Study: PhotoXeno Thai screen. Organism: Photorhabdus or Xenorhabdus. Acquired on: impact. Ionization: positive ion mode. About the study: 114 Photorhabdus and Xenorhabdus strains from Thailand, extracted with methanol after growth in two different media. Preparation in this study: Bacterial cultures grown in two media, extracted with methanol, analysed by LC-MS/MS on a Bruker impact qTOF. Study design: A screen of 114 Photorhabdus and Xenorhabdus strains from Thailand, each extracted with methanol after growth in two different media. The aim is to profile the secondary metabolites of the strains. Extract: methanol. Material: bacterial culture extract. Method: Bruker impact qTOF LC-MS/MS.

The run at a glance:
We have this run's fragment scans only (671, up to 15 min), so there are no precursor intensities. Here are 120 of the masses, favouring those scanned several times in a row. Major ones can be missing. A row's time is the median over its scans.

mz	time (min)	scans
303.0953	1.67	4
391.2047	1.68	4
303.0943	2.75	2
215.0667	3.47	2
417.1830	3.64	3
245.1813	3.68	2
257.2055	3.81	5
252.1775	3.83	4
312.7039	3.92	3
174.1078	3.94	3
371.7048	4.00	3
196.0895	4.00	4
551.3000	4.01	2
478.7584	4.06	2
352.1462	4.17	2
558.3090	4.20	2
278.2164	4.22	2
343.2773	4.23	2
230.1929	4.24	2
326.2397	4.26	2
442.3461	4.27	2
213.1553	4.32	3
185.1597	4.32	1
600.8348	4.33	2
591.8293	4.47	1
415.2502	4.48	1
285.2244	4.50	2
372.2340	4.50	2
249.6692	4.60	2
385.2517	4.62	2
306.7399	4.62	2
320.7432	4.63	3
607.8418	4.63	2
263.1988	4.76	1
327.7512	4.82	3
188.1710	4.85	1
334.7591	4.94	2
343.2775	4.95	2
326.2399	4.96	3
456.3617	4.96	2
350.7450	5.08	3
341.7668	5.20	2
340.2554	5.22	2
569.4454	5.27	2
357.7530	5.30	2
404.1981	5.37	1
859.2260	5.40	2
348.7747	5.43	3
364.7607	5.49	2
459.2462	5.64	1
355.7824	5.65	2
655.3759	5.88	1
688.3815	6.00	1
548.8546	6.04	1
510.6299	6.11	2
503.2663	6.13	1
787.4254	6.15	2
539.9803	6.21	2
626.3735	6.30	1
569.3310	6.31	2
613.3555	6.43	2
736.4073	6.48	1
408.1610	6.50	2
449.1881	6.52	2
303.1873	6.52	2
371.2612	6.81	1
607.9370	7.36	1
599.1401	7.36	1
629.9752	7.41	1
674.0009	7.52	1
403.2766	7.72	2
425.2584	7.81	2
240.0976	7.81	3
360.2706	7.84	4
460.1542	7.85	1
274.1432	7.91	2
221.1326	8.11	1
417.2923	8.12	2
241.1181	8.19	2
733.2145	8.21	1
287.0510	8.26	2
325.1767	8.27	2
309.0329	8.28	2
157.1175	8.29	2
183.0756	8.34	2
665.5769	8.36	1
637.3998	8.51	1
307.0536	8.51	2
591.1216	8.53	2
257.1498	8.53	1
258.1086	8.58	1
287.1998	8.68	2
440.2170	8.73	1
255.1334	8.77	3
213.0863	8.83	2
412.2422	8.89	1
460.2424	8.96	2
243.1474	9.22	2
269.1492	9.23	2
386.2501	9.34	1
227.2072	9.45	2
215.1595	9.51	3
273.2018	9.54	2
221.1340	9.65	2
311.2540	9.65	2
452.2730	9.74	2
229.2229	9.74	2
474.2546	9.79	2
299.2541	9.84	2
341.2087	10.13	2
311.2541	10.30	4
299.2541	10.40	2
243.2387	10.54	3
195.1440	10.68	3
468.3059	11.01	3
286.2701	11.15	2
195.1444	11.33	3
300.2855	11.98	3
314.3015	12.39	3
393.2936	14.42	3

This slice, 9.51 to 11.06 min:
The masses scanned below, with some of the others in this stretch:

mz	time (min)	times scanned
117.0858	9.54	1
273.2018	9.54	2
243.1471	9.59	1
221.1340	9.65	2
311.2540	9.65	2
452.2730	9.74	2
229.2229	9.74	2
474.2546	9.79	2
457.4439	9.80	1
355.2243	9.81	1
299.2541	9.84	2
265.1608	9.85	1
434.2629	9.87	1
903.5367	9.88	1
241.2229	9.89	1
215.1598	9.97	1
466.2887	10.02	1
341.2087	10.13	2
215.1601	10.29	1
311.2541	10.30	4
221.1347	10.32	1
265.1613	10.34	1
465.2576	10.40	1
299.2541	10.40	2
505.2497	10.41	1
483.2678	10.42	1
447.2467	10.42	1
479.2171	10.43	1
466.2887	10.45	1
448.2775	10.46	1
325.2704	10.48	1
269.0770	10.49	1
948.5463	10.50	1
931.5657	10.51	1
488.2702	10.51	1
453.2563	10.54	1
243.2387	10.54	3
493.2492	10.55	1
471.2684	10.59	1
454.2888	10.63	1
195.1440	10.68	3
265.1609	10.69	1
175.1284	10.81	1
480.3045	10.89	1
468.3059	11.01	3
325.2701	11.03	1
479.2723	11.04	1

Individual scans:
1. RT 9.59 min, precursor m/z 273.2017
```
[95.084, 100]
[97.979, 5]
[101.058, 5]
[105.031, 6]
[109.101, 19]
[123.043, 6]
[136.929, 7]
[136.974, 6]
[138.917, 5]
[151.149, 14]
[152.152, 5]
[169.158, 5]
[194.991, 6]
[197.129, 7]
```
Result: Fragments with one fitting formula: 151.149 C11H19+. Candidate ion formulas, none certain: C15H29O4+, score 0.27. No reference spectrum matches.

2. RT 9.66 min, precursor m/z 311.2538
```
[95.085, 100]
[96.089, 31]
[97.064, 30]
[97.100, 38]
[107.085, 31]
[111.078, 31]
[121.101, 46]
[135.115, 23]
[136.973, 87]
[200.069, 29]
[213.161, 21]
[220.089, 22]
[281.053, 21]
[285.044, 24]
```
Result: Best ion formula, uncertain: C19H35O3+. This scan alone may not settle the call. Some main peaks are unassigned, so the spectrum may be mixed.

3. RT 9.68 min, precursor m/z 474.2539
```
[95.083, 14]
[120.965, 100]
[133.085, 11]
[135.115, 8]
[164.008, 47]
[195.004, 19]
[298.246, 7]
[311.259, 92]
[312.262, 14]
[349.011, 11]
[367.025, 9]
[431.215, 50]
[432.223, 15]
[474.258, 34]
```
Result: Ion formula C21H42NNaO7P+; adduct and structure open. Estimated probability 1.00. Likely class: Glycerophospholipids.
Assigned peaks:
  133.085 C6H13O3+
  311.259 C19H35O3+
  431.215 C19H37NaO7P+ (C2H5N lost)
  474.258 C21H42NNaO7P+ precursor

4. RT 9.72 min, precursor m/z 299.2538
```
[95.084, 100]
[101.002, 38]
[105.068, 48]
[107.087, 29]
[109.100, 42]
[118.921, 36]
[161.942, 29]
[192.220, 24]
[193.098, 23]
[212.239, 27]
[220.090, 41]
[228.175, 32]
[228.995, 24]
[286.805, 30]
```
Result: Best ion formula, uncertain: C18H35O3+. This scan alone may not settle the call. Some main peaks are unassigned, so the spectrum may be mixed.

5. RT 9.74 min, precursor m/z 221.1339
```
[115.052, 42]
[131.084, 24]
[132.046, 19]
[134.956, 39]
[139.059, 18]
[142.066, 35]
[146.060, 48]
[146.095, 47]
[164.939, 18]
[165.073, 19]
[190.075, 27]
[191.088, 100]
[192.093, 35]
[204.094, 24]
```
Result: Mass differences fit C4H8 to 165.073. Formula: undetermined. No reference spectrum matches.

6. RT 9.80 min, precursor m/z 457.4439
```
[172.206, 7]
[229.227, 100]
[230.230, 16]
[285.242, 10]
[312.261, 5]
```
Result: Likely formula C13H28N2O ([2M+H]+, ion C26H57N4O2+). This ion alone may not settle the call. Estimated probability 0.81.
Assigned peaks:
  172.206 C11H26N+
  229.227 C13H29N2O+

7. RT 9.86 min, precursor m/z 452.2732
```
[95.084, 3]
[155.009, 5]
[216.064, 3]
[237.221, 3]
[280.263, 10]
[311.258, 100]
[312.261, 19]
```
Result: Fragments are those of a lysophosphatidylethanolamine. Mass fits LPE 16:1, C21H42NO7P, as [M+H]+.
Assigned peaks:
  155.009 C3H8O5P+
  280.263 C18H34NO+
  311.258 C19H35O3+

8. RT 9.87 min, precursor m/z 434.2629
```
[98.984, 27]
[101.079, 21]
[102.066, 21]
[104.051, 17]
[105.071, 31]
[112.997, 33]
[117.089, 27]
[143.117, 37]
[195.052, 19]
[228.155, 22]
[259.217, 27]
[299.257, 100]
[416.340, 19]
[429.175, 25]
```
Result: Ion formula C21H41NO6P+; adduct and structure open. This ion alone may not settle the call.

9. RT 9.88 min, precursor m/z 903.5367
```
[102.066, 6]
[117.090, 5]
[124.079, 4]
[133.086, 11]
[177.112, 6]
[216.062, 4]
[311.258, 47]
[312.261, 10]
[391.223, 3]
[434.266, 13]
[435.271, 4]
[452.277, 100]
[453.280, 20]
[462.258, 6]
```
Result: Best ion formula, uncertain: C42H85N2O14P2+. Estimated probability 0.82.
Assigned peaks:
  117.090 C6H13O2+
  133.086 C6H13O3+

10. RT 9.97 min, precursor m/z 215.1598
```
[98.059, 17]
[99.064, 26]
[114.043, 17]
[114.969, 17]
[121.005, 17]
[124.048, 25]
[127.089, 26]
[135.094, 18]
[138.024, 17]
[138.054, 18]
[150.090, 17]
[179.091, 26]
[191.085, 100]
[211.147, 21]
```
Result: Fragments with one fitting formula: 99.064 C3H7N4+. Formula: undetermined. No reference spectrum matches.

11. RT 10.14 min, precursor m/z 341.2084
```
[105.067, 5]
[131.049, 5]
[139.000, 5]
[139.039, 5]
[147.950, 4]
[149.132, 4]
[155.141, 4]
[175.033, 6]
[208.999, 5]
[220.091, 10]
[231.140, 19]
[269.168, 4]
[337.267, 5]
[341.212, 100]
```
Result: Best ion formula, uncertain: C22H29O3+.

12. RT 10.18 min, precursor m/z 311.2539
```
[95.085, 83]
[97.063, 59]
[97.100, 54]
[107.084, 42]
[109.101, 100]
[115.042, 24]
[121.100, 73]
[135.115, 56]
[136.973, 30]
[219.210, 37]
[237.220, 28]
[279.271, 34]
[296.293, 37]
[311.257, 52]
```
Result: Fragments with one fitting formula: 97.100 C7H13+. Candidate ion formulas, none certain: C19H35O3+, score 0.36. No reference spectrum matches.

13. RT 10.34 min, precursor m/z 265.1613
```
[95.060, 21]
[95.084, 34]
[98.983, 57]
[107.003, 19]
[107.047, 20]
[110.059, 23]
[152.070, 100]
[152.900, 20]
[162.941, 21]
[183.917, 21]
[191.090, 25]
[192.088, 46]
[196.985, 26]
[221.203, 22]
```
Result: Formula: undetermined. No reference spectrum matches.

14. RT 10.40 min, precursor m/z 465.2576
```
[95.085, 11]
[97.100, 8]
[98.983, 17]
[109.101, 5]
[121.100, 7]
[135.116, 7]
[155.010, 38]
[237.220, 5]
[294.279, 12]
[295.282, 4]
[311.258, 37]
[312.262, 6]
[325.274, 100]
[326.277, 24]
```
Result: Best ion formula, uncertain: C22H42O8P+. Estimated probability 0.61.
Assigned peaks:
  95.085 C7H11+
  97.100 C7H13+
  98.983 H4O4P+
  109.101 C8H13+
  121.100 C9H13+
  135.116 C10H15+
  237.220 C16H29O+
  311.258 C19H35O3+
  325.274 C20H37O3+

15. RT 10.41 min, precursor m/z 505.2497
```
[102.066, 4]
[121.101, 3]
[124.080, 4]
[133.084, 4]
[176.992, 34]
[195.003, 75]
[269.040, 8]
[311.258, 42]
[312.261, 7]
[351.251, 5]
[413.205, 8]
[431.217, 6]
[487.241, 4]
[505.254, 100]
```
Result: [M+Na]+ of LPG 16:1, C22H43O9P. Estimated probability 0.97.
Assigned peaks:
  133.084 C6H13O3+
  311.258 C19H35O3+
  487.241 C22H41NaO8P+ (H2O lost)
  505.254 C22H43NaO9P+ precursor

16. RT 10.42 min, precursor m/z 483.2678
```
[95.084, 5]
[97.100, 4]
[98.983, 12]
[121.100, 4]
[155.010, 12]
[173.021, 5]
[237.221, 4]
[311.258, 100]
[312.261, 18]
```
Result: Appears at about the same time as scan 15, and the two masses fit one molecule, C22H43O9P, as [M+Na]+ there and [M+H]+ here. A weak lead: LPG 16:1, C22H43O9P, [M+H]+. Estimated probability 0.52.
Assigned peaks:
  95.084 C7H11+
  98.983 H4O4P+
  155.010 C3H8O5P+
  311.258 C19H35O3+

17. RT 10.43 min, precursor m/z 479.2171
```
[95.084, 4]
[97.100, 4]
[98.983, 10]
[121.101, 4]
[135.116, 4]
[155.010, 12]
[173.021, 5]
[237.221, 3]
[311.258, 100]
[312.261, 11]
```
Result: Candidate ion formulas, none certain: C25H36O7P+, score 0.11. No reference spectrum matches.

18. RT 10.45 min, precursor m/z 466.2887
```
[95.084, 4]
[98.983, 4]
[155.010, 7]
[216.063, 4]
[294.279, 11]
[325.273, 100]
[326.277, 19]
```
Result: Lipid: LPE 17:1 (C22H44NO7P, [M+H]+).
Assigned peaks:
  98.983 H4O4P+
  155.010 C3H8O5P+
  294.279 C19H36NO+
  325.273 C20H37O3+

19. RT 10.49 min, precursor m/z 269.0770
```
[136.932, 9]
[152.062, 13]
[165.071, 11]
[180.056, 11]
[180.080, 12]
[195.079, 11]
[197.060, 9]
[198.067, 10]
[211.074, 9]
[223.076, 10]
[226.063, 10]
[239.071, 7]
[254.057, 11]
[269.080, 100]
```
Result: Best ion formula, uncertain: C16H13O4+. This scan alone may not settle the call. Estimated probability 0.71.
Assigned peaks:
  195.079 C14H11O+ (C2H2O3 lost)
  197.060 C13H9O2+ (C3H4O2 lost)
  211.074 C14H11O2+ (C2H2O2 lost)
  223.076 C15H11O2+ (CH2O2 lost)
  239.071 C15H11O3+ (CH2O lost)
  269.080 C16H13O4+ precursor

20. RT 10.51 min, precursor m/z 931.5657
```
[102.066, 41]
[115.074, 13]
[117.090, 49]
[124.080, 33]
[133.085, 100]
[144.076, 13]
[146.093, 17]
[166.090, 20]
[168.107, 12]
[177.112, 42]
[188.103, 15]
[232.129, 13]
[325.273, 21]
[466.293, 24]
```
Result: Comes out with scan 18, and the two masses fit one molecule, C22H44NO7P, as [M+H]+ there and [2M+H]+ here. A weak lead: LPE 17:1, C22H44NO7P, [2M+H]+. This ion alone may not settle the call. Estimated probability 0.58.
Assigned peaks:
  115.074 C6H11O2+
  117.090 C6H13O2+
  133.085 C6H13O3+

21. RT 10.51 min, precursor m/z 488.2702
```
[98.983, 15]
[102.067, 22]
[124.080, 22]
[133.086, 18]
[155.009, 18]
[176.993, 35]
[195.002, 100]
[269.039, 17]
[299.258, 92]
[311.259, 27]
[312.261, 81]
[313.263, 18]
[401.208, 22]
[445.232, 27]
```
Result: Comes out with scan 18, and together they fit one molecule, C22H44NO7P, as [M+H]+ there and [M+Na]+ here. That would make the ion C22H44NNaO7P+.
Assigned peaks:
  133.086 C6H13O3+
  299.258 C18H35O3+
  311.259 C19H35O3+
  445.232 C20H39NaO7P+ (C2H5N lost)

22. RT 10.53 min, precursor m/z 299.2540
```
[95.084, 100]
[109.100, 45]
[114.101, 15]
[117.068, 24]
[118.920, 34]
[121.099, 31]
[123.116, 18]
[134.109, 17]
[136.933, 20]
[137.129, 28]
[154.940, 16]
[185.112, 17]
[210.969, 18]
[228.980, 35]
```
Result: Formula: undetermined. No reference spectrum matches.

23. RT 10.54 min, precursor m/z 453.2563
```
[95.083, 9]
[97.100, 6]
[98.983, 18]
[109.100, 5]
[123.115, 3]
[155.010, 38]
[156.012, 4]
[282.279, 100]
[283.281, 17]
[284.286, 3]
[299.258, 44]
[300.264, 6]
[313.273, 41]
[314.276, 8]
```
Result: Best ion formula, uncertain: C21H42O8P+. This scan alone may not settle the call. Estimated probability 0.72.
Assigned peaks:
  95.083 C7H11+
  97.100 C7H13+
  98.983 H4O4P+
  109.100 C8H13+
  299.258 C18H35O3+
  313.273 C19H37O3+

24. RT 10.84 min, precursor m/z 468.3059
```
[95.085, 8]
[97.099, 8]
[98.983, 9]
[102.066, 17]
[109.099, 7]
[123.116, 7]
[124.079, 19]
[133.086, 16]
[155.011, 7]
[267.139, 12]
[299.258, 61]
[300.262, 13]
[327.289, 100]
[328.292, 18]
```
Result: Fragments are those of a lysophosphatidylethanolamine. Mass fits LPE 17:0, C22H46NO7P, as [M+H]+.
Assigned peaks:
  95.085 C7H11+
  97.099 C7H13+
  98.983 H4O4P+
  123.116 C9H15+
  133.086 C6H13O3+
  299.258 C18H35O3+
  327.289 C20H39O3+

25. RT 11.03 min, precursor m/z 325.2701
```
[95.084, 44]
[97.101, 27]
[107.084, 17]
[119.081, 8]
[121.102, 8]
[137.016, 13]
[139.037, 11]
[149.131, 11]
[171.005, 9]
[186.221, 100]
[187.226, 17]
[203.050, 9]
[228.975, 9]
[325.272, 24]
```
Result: Fragments with one fitting formula: 121.102 C9H13+, 97.101 C7H13+. Formula: undetermined. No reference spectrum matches.

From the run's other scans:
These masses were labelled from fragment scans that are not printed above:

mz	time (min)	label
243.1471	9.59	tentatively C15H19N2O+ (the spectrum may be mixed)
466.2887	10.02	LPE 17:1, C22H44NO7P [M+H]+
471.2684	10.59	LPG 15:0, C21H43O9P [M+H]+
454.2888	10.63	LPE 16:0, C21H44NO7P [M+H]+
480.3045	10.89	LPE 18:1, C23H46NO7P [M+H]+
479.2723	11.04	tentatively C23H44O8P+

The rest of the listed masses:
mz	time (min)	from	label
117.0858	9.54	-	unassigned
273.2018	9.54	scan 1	unassigned
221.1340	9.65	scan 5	unassigned
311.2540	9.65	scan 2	tentatively C19H35O3+ (the spectrum may be mixed)
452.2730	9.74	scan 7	LPE 16:1, C21H42NO7P [M+H]+
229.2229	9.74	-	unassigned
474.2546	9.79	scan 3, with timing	probably [M+Na]+ of the molecule that gives 452.2730 (LPE 16:1)
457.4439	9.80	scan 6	probably C13H28N2O [2M+H]+
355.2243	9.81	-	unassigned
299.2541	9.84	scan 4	tentatively C18H35O3+ (the spectrum may be mixed)
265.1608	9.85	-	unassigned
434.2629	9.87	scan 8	probably C21H41NO6P+
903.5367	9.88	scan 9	tentatively C42H85N2O14P2+
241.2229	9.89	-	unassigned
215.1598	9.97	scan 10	unassigned
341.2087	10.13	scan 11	tentatively C22H29O3+
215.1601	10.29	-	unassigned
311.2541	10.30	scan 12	unassigned
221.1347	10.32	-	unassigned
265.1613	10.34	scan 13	unassigned
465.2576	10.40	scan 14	tentatively C22H42O8P+
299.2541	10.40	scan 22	unassigned
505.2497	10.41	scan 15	LPG 16:1, C22H43O9P [M+Na]+
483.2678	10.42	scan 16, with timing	probably [M+H]+ of the molecule that gives 505.2497 (LPG 16:1)
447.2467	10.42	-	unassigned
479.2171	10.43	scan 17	unassigned
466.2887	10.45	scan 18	LPE 17:1, C22H44NO7P [M+H]+
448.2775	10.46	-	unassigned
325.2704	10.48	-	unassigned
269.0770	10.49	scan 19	tentatively C16H13O4+
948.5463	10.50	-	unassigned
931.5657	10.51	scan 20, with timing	probably [2M+H]+ of the molecule that gives 466.2887 (LPE 17:1)
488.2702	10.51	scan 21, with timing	probably [M+Na]+ of the molecule that gives 466.2887 (LPE 17:1)
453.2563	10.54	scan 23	tentatively C21H42O8P+
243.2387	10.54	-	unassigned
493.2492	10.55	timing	probably [M+Na]+ of the molecule that gives 471.2684 (LPG 15:0)
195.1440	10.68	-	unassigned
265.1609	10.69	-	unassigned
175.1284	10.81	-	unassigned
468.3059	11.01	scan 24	LPE 17:0, C22H46NO7P [M+H]+
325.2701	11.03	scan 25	unassigned

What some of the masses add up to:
- At 9.74 min, 2 masses probably come from one molecule, LPE 16:1 (C21H42NO7P): 452.2730 [M+H]+ and 474.2546 [M+Na]+.
- At 10.41 min, 2 masses probably come from one molecule, LPG 16:1 (C22H43O9P): 505.2497 [M+Na]+ and 483.2678 [M+H]+.
- At 10.45 min, 3 masses probably come from one molecule, LPE 17:1 (C22H44NO7P): 466.2887 [M+H]+, 488.2702 [M+Na]+ and 931.5657 [2M+H]+.
- At 10.59 min, 2 masses probably come from one molecule, LPG 15:0 (C21H43O9P): 471.2684 [M+H]+ and 493.2492 [M+Na]+.